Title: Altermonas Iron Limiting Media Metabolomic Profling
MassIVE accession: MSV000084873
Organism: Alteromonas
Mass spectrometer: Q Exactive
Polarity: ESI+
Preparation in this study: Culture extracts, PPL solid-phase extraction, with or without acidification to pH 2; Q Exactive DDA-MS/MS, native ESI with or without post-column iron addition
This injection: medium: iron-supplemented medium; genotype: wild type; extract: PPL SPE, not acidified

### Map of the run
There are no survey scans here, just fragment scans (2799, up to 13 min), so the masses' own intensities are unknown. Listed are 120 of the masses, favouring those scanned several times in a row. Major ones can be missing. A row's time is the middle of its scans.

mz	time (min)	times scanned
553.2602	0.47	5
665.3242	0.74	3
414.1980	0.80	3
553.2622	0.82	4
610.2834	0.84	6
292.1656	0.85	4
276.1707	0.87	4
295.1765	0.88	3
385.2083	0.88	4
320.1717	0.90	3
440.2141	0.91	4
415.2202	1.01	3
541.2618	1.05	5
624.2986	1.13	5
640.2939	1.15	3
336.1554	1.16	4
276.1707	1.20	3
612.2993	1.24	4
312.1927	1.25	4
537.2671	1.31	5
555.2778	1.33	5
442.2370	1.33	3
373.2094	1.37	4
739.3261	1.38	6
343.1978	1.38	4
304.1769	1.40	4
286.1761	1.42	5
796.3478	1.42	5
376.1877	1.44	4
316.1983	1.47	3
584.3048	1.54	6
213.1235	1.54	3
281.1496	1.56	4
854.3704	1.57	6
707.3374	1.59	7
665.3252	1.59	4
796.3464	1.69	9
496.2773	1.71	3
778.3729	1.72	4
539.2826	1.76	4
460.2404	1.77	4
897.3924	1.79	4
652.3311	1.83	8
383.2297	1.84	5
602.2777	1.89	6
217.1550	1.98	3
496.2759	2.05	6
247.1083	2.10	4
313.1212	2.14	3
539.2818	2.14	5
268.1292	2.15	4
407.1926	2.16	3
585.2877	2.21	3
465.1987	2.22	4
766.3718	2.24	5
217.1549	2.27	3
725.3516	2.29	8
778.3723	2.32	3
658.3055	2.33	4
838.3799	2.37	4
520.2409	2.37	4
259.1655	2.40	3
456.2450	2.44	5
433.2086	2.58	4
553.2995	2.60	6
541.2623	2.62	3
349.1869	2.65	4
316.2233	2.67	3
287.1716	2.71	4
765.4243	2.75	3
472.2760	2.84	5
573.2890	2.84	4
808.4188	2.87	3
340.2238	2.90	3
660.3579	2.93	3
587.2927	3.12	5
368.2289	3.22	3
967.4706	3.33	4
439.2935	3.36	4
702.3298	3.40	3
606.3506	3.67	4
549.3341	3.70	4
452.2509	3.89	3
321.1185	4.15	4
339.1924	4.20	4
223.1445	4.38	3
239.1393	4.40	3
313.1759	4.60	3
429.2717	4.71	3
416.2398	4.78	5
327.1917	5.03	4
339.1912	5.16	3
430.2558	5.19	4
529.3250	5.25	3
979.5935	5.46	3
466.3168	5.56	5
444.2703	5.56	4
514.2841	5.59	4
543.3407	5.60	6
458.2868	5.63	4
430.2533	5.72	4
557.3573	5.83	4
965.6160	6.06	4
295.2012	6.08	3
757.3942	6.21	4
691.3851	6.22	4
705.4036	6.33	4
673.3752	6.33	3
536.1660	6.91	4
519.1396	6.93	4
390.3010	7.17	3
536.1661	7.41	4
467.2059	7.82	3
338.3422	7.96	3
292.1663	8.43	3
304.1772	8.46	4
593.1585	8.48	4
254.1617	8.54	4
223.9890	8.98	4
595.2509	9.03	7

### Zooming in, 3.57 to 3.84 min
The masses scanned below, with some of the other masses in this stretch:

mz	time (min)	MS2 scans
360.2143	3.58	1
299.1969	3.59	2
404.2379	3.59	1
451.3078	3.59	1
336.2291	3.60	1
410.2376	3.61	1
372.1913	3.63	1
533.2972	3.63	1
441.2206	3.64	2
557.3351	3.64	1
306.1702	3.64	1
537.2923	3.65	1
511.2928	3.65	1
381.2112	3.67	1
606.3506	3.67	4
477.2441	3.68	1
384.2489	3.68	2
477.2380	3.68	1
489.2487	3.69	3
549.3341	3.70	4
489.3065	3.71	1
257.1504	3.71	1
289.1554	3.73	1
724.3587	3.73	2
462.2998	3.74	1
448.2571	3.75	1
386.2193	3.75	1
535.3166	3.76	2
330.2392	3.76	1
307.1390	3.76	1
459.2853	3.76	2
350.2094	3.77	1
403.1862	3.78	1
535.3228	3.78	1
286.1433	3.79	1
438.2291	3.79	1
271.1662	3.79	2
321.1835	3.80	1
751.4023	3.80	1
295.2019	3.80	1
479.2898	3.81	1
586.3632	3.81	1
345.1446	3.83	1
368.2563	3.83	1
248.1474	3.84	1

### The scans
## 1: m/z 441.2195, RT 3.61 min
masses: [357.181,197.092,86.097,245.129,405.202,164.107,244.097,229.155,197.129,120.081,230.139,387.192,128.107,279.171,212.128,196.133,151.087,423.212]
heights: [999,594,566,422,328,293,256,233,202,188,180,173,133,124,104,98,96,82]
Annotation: By mass alone: 128.107 C7H14NO+, 120.081 C8H10N+, 86.097 C5H12N+. Often a marker: 120.081 (phenylalanine immonium), 86.097 (leucine or isoleucine immonium); isomers are possible.

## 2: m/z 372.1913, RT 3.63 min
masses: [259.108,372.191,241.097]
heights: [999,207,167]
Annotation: Ion formula probably C18H27N3NaO4+. Another ion of the same compound would help confirm this.
Peaks:
- m/z 372.191 precursor
- m/z 259.108 C14H15N2O3+

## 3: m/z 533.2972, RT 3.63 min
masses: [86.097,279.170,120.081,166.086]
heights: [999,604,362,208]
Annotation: The ion is C27H41N4O7+.
Peaks:
- m/z 279.170 C15H23N2O3+
- m/z 166.086 C9H12NO2+
- m/z 120.081 C8H10N+
- m/z 86.097 C5H12N+

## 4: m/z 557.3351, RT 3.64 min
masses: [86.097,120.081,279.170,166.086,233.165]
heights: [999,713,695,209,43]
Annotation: Tentatively H-Leu-Phe-OH, CC(C)CC(N)C(=O)NC(Cc1ccccc1)C(=O)O or a related isomer (C15H22N2O3, [2M+H]+). Another ion of the same compound would help confirm this.
Peaks:
- m/z 279.170 C15H23N2O3+
- m/z 233.165 C14H21N2O+
- m/z 166.086 C9H12NO2+
- m/z 120.081 C8H10N+
- m/z 86.097 C5H12N+

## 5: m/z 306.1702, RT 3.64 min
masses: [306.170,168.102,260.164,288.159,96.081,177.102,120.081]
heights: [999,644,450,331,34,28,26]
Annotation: Likely formula C17H23NO4 ([M+H]+, ion C17H24NO4+).
Peaks:
- m/z 306.170 precursor
- m/z 288.159 C17H22NO3+ (H2O lost)
- m/z 260.164 C16H22NO2+ (CH2O2 lost)
- m/z 168.102 C9H14NO2+ (C8H10O2 lost)
- m/z 120.081 C8H10N+ (C9H14O4 lost)
- m/z 96.081 C6H10N+

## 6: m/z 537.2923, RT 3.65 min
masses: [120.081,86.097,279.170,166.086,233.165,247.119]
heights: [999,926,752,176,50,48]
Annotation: Ion formula probably C26H41N4O8+.
Peaks:
- m/z 279.170 C15H23N2O3+
- m/z 233.165 C14H21N2O+
- m/z 166.086 C9H12NO2+
- m/z 120.081 C8H10N+
- m/z 86.097 C5H12N+

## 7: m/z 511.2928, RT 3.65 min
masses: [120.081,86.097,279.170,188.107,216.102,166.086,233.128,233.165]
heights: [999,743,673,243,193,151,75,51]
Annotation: Ion formula probably C28H39N4O5+.
Peaks:
- m/z 279.170 C15H23N2O3+
- m/z 233.165 C14H21N2O+
- m/z 233.128 C13H17N2O2+
- m/z 216.102 C13H14NO2+
- m/z 188.107 C12H14NO+
- m/z 166.086 C9H12NO2+
- m/z 120.081 C8H10N+
- m/z 86.097 C5H12N+

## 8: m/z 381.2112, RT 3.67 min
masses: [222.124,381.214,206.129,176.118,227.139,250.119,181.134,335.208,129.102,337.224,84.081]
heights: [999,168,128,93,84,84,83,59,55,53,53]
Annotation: By mass alone: 129.102 C6H13N2O+, 84.081 C5H10N+.

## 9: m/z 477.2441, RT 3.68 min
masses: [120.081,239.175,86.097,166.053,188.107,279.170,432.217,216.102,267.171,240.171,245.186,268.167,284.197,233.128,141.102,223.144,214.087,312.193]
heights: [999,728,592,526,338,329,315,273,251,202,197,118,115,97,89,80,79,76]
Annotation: By mass alone: 120.081 C8H10N+, 86.097 C5H12N+. Often a marker: 120.081 (phenylalanine immonium), 86.097 (leucine or isoleucine immonium); isomers are possible. Candidate ion formulas, none certain: C21H37N2O10+, score 0.08.

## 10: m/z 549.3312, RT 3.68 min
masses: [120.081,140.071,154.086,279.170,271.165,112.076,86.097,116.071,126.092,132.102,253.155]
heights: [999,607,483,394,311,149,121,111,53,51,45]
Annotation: By mass alone: 126.092 C7H12NO+, 120.081 C8H10N+, 116.071 C5H10NO2+, 112.076 C6H10NO+, 86.097 C5H12N+. Often a marker: 120.081 (phenylalanine immonium); isomers are possible. Candidate ion formulas, none certain: C26H50N2O8P+, score 0.24.

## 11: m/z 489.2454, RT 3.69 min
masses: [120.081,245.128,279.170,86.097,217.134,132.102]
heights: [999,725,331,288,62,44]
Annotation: The ion at 245.128 would be the monomer if this is a proton-bound dimer. By mass alone: 120.081 C8H10N+, 86.097 C5H12N+. Often a marker: 120.081 (phenylalanine immonium), 86.097 (leucine or isoleucine immonium); isomers are possible. Candidate ion formulas, none certain: C22H37N2O10+, score 0.39.

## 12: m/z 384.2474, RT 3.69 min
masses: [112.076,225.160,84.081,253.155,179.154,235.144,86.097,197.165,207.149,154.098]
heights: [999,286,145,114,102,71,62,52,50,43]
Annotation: Likely formula C19H33N3O5 ([M+H]+, ion C19H34N3O5+).
Peaks:
- m/z 253.155 C13H21N2O3+ (C6H13NO2 lost)
- m/z 235.144 C13H19N2O2+ (C6H15NO3 lost)
- m/z 225.160 C12H21N2O2+ (C7H13NO3 lost)
- m/z 207.149 C12H19N2O+ (C7H15NO4 lost)
- m/z 197.165 C11H21N2O+ (C8H13NO4 lost)
- m/z 179.154 C11H19N2+
- m/z 154.098 C7H12N3O+
- m/z 112.076 C6H10NO+
- m/z 86.097 C5H12N+
- m/z 84.081 C5H10N+

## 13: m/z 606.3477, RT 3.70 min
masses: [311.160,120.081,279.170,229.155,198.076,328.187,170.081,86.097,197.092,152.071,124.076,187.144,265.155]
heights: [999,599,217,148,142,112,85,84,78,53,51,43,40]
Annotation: By mass alone: 124.076 C7H10NO+, 120.081 C8H10N+, 86.097 C5H12N+. Often a marker: 120.081 (phenylalanine immonium); isomers are possible.

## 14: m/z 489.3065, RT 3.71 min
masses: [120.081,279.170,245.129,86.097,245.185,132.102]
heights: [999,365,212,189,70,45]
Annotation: By mass alone: 120.081 C8H10N+, 86.097 C5H12N+. Often a marker: 120.081 (phenylalanine immonium), 86.097 (leucine or isoleucine immonium); isomers are possible.

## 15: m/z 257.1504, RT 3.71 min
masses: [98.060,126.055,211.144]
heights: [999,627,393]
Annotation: Likely formula C12H20N2O4 ([M+H]+, ion C12H21N2O4+).
Peaks:
- m/z 211.144 C11H19N2O2+ (CH2O2 lost)
- m/z 126.055 C6H8NO2+ (C6H13NO2 lost)
- m/z 98.060 C5H8NO+ (C7H13NO3 lost)
Possible structures for C12H20N2O4 [M+H]+ (probability):
- CCC(C)C(NC(=O)CN1CCCC1=O)C(=O)O 16%
- CCC(C)C(NC(=O)C1CCCN1C=O)C(=O)O (in silico) 12%
- none of these 72%

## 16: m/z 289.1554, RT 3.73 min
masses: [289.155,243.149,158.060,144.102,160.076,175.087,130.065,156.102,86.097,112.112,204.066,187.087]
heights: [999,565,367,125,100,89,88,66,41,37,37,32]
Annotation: Likely formula C16H20N2O3 ([M+H]+, ion C16H21N2O3+).
Peaks:
- m/z 289.155 precursor
- m/z 243.149 C15H19N2O+ (CH2O2 lost)
- m/z 204.066 C11H10NO3+ (C5H11N lost)
- m/z 187.087 C11H11N2O+ (C5H10O2 lost)
- m/z 175.087 C10H11N2O+ (C6H10O2 lost)
- m/z 160.076 C10H10NO+ (C6H11NO2 lost)
- m/z 158.060 C10H8NO+ (C6H13NO2 lost)
- m/z 156.102 C8H14NO2+ (C8H7NO lost)
- m/z 144.102 C7H14NO2+ (C9H7NO lost)
- m/z 130.065 C9H8N+ (C7H13NO3 lost)
- m/z 112.112 C7H14N+ (C9H7NO3 lost)
- m/z 86.097 C5H12N+

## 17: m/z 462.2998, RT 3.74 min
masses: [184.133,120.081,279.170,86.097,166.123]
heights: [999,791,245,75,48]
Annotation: By mass alone: 120.081 C8H10N+, 86.097 C5H12N+. Often a marker: 120.081 (phenylalanine immonium); isomers are possible.

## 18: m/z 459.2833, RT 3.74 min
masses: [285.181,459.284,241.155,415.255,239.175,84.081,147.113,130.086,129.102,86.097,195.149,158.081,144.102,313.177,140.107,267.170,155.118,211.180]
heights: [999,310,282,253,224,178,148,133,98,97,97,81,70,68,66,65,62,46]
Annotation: By mass alone: 147.113 C6H15N2O2+, 130.086 C6H12NO2+, 129.102 C6H13N2O+, 86.097 C5H12N+, 84.081 C5H10N+. Often a marker: 84.081 (lysine or pipecolate immonium); isomers are possible.

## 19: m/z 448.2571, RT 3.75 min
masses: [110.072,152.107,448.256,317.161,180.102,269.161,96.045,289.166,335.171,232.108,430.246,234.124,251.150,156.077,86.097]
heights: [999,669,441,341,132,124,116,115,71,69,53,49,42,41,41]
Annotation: By mass alone: 96.045 C5H6NO+.

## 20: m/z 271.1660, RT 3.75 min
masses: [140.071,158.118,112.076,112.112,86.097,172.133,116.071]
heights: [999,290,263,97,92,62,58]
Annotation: The ion is C13H23N2O4+.
Peaks:
- m/z 172.133 C9H18NO2+ (C4H5NO2 lost)
- m/z 158.118 C8H16NO2+ (C5H7NO2 lost)
- m/z 140.071 C7H10NO2+ (C6H13NO2 lost)
- m/z 116.071 C5H10NO2+ (C8H13NO2 lost)
- m/z 112.112 C7H14N+ (C6H9NO4 lost)
- m/z 112.076 C6H10NO+ (C7H13NO3 lost)
- m/z 86.097 C5H12N+ (C8H11NO4 lost)

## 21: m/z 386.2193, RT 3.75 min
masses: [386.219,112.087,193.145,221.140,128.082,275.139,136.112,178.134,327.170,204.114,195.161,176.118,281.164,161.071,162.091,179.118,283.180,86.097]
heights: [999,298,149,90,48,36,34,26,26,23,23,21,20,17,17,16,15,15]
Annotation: Likely formula C20H27N5O3 ([M+H]+, ion C20H28N5O3+).
Peaks:
- m/z 386.219 precursor
- m/z 327.170 C19H23N2O3+ (CH5N3 lost)
- m/z 283.180 C18H23N2O+ (C2H5N3O2 lost)
- m/z 281.164 C18H21N2O+ (C2H7N3O2 lost)
- m/z 275.139 C15H19N2O3+ (C5H9N3 lost)
- m/z 204.114 C11H14N3O+ (C9H14N2O2 lost)
- m/z 195.161 C10H19N4+ (C10H9NO3 lost)
- m/z 193.145 C10H17N4+ (C10H11NO3 lost)
- m/z 179.118 C10H15N2O+
- m/z 178.134 C10H16N3+
- m/z 176.118 C10H14N3+
- m/z 162.091 C10H12NO+
- m/z 161.071 C9H9N2O+
- m/z 136.112 C9H14N+
- m/z 128.082 C5H10N3O+
- m/z 112.087 C5H10N3+
- m/z 86.097 C5H12N+

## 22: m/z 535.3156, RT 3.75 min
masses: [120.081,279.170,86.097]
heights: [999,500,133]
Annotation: By mass alone: 120.081 C8H10N+, 86.097 C5H12N+. Often a marker: 120.081 (phenylalanine immonium); isomers are possible. Candidate ion formulas, none certain: C32H43N2O5+, score 0.10.

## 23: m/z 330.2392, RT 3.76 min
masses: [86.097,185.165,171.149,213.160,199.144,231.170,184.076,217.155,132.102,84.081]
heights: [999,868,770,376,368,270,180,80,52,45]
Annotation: Likely formula C16H31N3O4 ([M+H]+, ion C16H32N3O4+).
Peaks:
- m/z 231.170 C11H23N2O3+ (C5H9NO lost)
- m/z 217.155 C10H21N2O3+ (C6H11NO lost)
- m/z 213.160 C11H21N2O2+ (C5H11NO2 lost)
- m/z 199.144 C10H19N2O2+ (C6H13NO2 lost)
- m/z 185.165 C10H21N2O+ (C6H11NO3 lost)
- m/z 171.149 C9H19N2O+ (C7H13NO3 lost)
- m/z 132.102 C6H14NO2+ (C10H18N2O2 lost)
- m/z 86.097 C5H12N+
- m/z 84.081 C5H10N+
Possible structures for C16H31N3O4 [M+H]+ (probability):
- Leu-Val-Val, CC(C)CC(N)C(=O)NC(C(=O)NC(C(=O)O)C(C)C)C(C)C 8%
- Ile-Val-Val, CCC(C)C(N)C(=O)NC(C(=O)NC(C(=O)O)C(C)C)C(C)C 4%
- none of these 88%

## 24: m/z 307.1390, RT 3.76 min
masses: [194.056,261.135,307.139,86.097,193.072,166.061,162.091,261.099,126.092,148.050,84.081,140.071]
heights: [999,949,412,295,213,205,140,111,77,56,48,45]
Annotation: Likely formula C14H18N4O4 ([M+H]+, ion C14H19N4O4+).
Peaks:
- m/z 307.139 precursor
- m/z 261.135 C13H17N4O2+ (CH2O2 lost)
- m/z 261.099 C12H13N4O3+ (C2H6O lost)
- m/z 194.056 C8H8N3O3+ (C6H11NO lost)
- m/z 193.072 C8H9N4O2+ (C6H10O2 lost)
- m/z 166.061 C7H8N3O2+ (C7H11NO2 lost)
- m/z 162.091 C10H12NO+ (C4H7N3O3 lost)
- m/z 148.050 C7H6N3O+ (C7H13NO3 lost)
- m/z 140.071 C7H10NO2+ (C7H9N3O2 lost)
- m/z 126.092 C7H12NO+ (C7H7N3O3 lost)
- m/z 86.097 C5H12N+
- m/z 84.081 C5H10N+
Possible structures for C14H18N4O4 [M+H]+ (probability):
- CCC(C)C(NC(=O)c1cc(C)c2c(=O)[nH][nH]c2n1)C(=O)O (in silico) 14%
- none of these 86%

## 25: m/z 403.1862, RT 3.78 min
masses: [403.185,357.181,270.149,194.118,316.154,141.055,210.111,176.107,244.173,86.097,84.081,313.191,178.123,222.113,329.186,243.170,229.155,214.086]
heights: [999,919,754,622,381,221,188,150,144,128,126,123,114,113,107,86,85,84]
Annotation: Level 4: C21H26N2O6 | [M+H]+.
Peaks:
- m/z 403.185 precursor
- m/z 357.181 C20H25N2O4+ (CH2O2 lost)
- m/z 329.186 C19H25N2O3+ (C2H2O3 lost)
- m/z 316.154 C18H22NO4+ (C3H5NO2 lost)
- m/z 313.191 C19H25N2O2+ (C2H2O4 lost)
- m/z 270.149 C17H20NO2+ (C4H7NO4 lost)
- m/z 229.155 C11H21N2O3+ (C10H6O3 lost)
- m/z 222.113 C12H16NO3+ (C9H11NO3 lost)
- m/z 214.086 C13H12NO2+ (C8H15NO4 lost)
- m/z 194.118 C11H16NO2+
- m/z 178.123 C11H16NO+
- m/z 176.107 C11H14NO+
- m/z 141.055 C7H9O3+
- m/z 86.097 C5H12N+
- m/z 84.081 C5H10N+

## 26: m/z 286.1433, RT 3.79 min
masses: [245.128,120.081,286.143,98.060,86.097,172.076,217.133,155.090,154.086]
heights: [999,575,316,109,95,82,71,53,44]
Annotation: By mass alone: 120.081 C8H10N+, 98.060 C5H8NO+, 86.097 C5H12N+. Often a marker: 120.081 (phenylalanine immonium); isomers are possible.

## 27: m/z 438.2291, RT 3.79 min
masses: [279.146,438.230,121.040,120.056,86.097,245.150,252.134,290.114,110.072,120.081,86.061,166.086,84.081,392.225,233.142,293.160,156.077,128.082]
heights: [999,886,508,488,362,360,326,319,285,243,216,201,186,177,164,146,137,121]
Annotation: Mass differences fit CH2O2 to 392.225. By mass alone: 120.081 C8H10N+, 86.097 C5H12N+, 86.061 C4H8NO+, 84.081 C5H10N+. Often a marker: 120.081 (phenylalanine immonium), 86.097 (leucine or isoleucine immonium), 84.081 (lysine or pipecolate immonium); isomers are possible.

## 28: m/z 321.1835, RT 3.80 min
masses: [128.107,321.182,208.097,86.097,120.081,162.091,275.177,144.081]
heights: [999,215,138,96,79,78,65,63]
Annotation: Likely formula C17H24N2O4 ([M+H]+, ion C17H25N2O4+). Likely class: Carboxylic acids and derivatives.
Peaks:
- m/z 321.182 precursor
- m/z 275.177 C16H23N2O2+ (CH2O2 lost)
- m/z 208.097 C11H14NO3+ (C6H11NO lost)
- m/z 162.091 C10H12NO+ (C7H13NO3 lost)
- m/z 144.081 C10H10N+ (C7H15NO4 lost)
- m/z 128.107 C7H14NO+ (C10H11NO3 lost)
- m/z 120.081 C8H10N+
- m/z 86.097 C5H12N+
Possible structures for C17H24N2O4 [M+H]+ (probability):
- CC(=O)NC(CC(C)C)C(=O)NC(Cc1ccccc1)C(=O)O 14%
- none of these 86%

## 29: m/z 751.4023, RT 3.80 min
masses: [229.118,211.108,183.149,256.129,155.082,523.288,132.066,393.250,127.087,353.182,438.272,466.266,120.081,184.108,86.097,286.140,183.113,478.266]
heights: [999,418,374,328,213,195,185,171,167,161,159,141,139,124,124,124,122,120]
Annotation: Ion formula probably C39H55N6O9+.
Peaks:
- m/z 478.266 C23H36N5O6+
- m/z 466.266 C22H36N5O6+
- m/z 286.140 C12H20N3O5+
- m/z 256.129 C11H18N3O4+
- m/z 229.118 C10H17N2O4+
- m/z 211.108 C10H15N2O3+
- m/z 184.108 C8H14N3O2+
- m/z 183.149 C10H19N2O+
- m/z 183.113 C9H15N2O2+
- m/z 155.082 C7H11N2O2+
- m/z 132.066 C5H10NO3+
- m/z 127.087 C6H11N2O+
- m/z 120.081 C8H10N+
- m/z 86.097 C5H12N+

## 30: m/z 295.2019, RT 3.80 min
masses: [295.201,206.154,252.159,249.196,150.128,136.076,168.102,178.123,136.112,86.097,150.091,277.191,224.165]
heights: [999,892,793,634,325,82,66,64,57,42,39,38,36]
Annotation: The ion is C16H27N2O3+.
Peaks:
- m/z 295.201 precursor
- m/z 277.191 C16H25N2O2+ (H2O lost)
- m/z 252.159 C14H22NO3+ (C2H5N lost)
- m/z 249.196 C15H25N2O+ (CH2O2 lost)
- m/z 224.165 C13H22NO2+ (C3H5NO lost)
- m/z 206.154 C13H20NO+ (C3H7NO2 lost)
- m/z 178.123 C11H16NO+ (C5H11NO2 lost)
- m/z 168.102 C9H14NO2+ (C7H13NO lost)
- m/z 150.128 C10H16N+ (C6H11NO3 lost)
- m/z 150.091 C9H12NO+ (C7H15NO2 lost)
- m/z 136.112 C9H14N+ (C7H13NO3 lost)
- m/z 136.076 C8H10NO+ (C8H17NO2 lost)
- m/z 86.097 C5H12N+

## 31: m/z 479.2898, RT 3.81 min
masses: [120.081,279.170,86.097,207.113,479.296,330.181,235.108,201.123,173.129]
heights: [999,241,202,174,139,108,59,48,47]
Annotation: Likely formula C24H38N4O6 ([M+H]+, ion C24H39N4O6+). Likely class: Polypeptides.
Peaks:
- m/z 330.181 C18H24N3O3+ (C6H15NO3 lost)
- m/z 279.170 C15H23N2O3+
- m/z 235.108 C12H15N2O3+
- m/z 207.113 C11H15N2O2+
- m/z 201.123 C9H17N2O3+
- m/z 173.129 C8H17N2O2+
- m/z 120.081 C8H10N+
- m/z 86.097 C5H12N+

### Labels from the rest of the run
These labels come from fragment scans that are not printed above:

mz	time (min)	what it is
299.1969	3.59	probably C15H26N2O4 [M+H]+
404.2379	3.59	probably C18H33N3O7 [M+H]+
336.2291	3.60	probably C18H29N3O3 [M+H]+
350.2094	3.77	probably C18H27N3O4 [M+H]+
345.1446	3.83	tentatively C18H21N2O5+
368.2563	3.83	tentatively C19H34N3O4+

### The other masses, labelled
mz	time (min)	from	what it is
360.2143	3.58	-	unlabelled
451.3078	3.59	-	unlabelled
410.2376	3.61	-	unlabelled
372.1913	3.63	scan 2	tentatively C18H27N3NaO4+
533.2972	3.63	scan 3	C27H41N4O7+
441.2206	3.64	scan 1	unlabelled
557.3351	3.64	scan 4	tentatively H-Leu-Phe-OH or an isomer, C15H22N2O3 [2M+H]+
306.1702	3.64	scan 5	probably C17H23NO4 [M+H]+
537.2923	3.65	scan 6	tentatively C26H41N4O8+
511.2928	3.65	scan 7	tentatively C28H39N4O5+
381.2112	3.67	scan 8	unlabelled
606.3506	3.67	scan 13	unlabelled
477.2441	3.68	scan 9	unlabelled
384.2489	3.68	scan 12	probably C19H33N3O5 [M+H]+
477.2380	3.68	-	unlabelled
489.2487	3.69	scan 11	unlabelled
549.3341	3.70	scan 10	unlabelled
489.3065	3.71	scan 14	unlabelled
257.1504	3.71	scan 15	probably C12H20N2O4 [M+H]+
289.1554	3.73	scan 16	probably C16H20N2O3 [M+H]+
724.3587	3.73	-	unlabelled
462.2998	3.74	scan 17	unlabelled
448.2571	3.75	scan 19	unlabelled
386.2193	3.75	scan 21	probably C20H27N5O3 [M+H]+
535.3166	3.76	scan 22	unlabelled
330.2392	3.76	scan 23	probably C16H31N3O4 [M+H]+
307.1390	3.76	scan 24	probably C14H18N4O4 [M+H]+
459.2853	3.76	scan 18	unlabelled
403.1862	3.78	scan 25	probably C21H26N2O6 [M+H]+
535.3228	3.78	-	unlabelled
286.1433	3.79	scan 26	unlabelled
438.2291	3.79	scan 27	unlabelled
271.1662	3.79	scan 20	C13H23N2O4+
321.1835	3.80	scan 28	probably C17H24N2O4 [M+H]+
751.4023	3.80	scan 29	tentatively C39H55N6O9+
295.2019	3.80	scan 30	C16H27N2O3+
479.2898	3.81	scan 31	probably C24H38N4O6 [M+H]+
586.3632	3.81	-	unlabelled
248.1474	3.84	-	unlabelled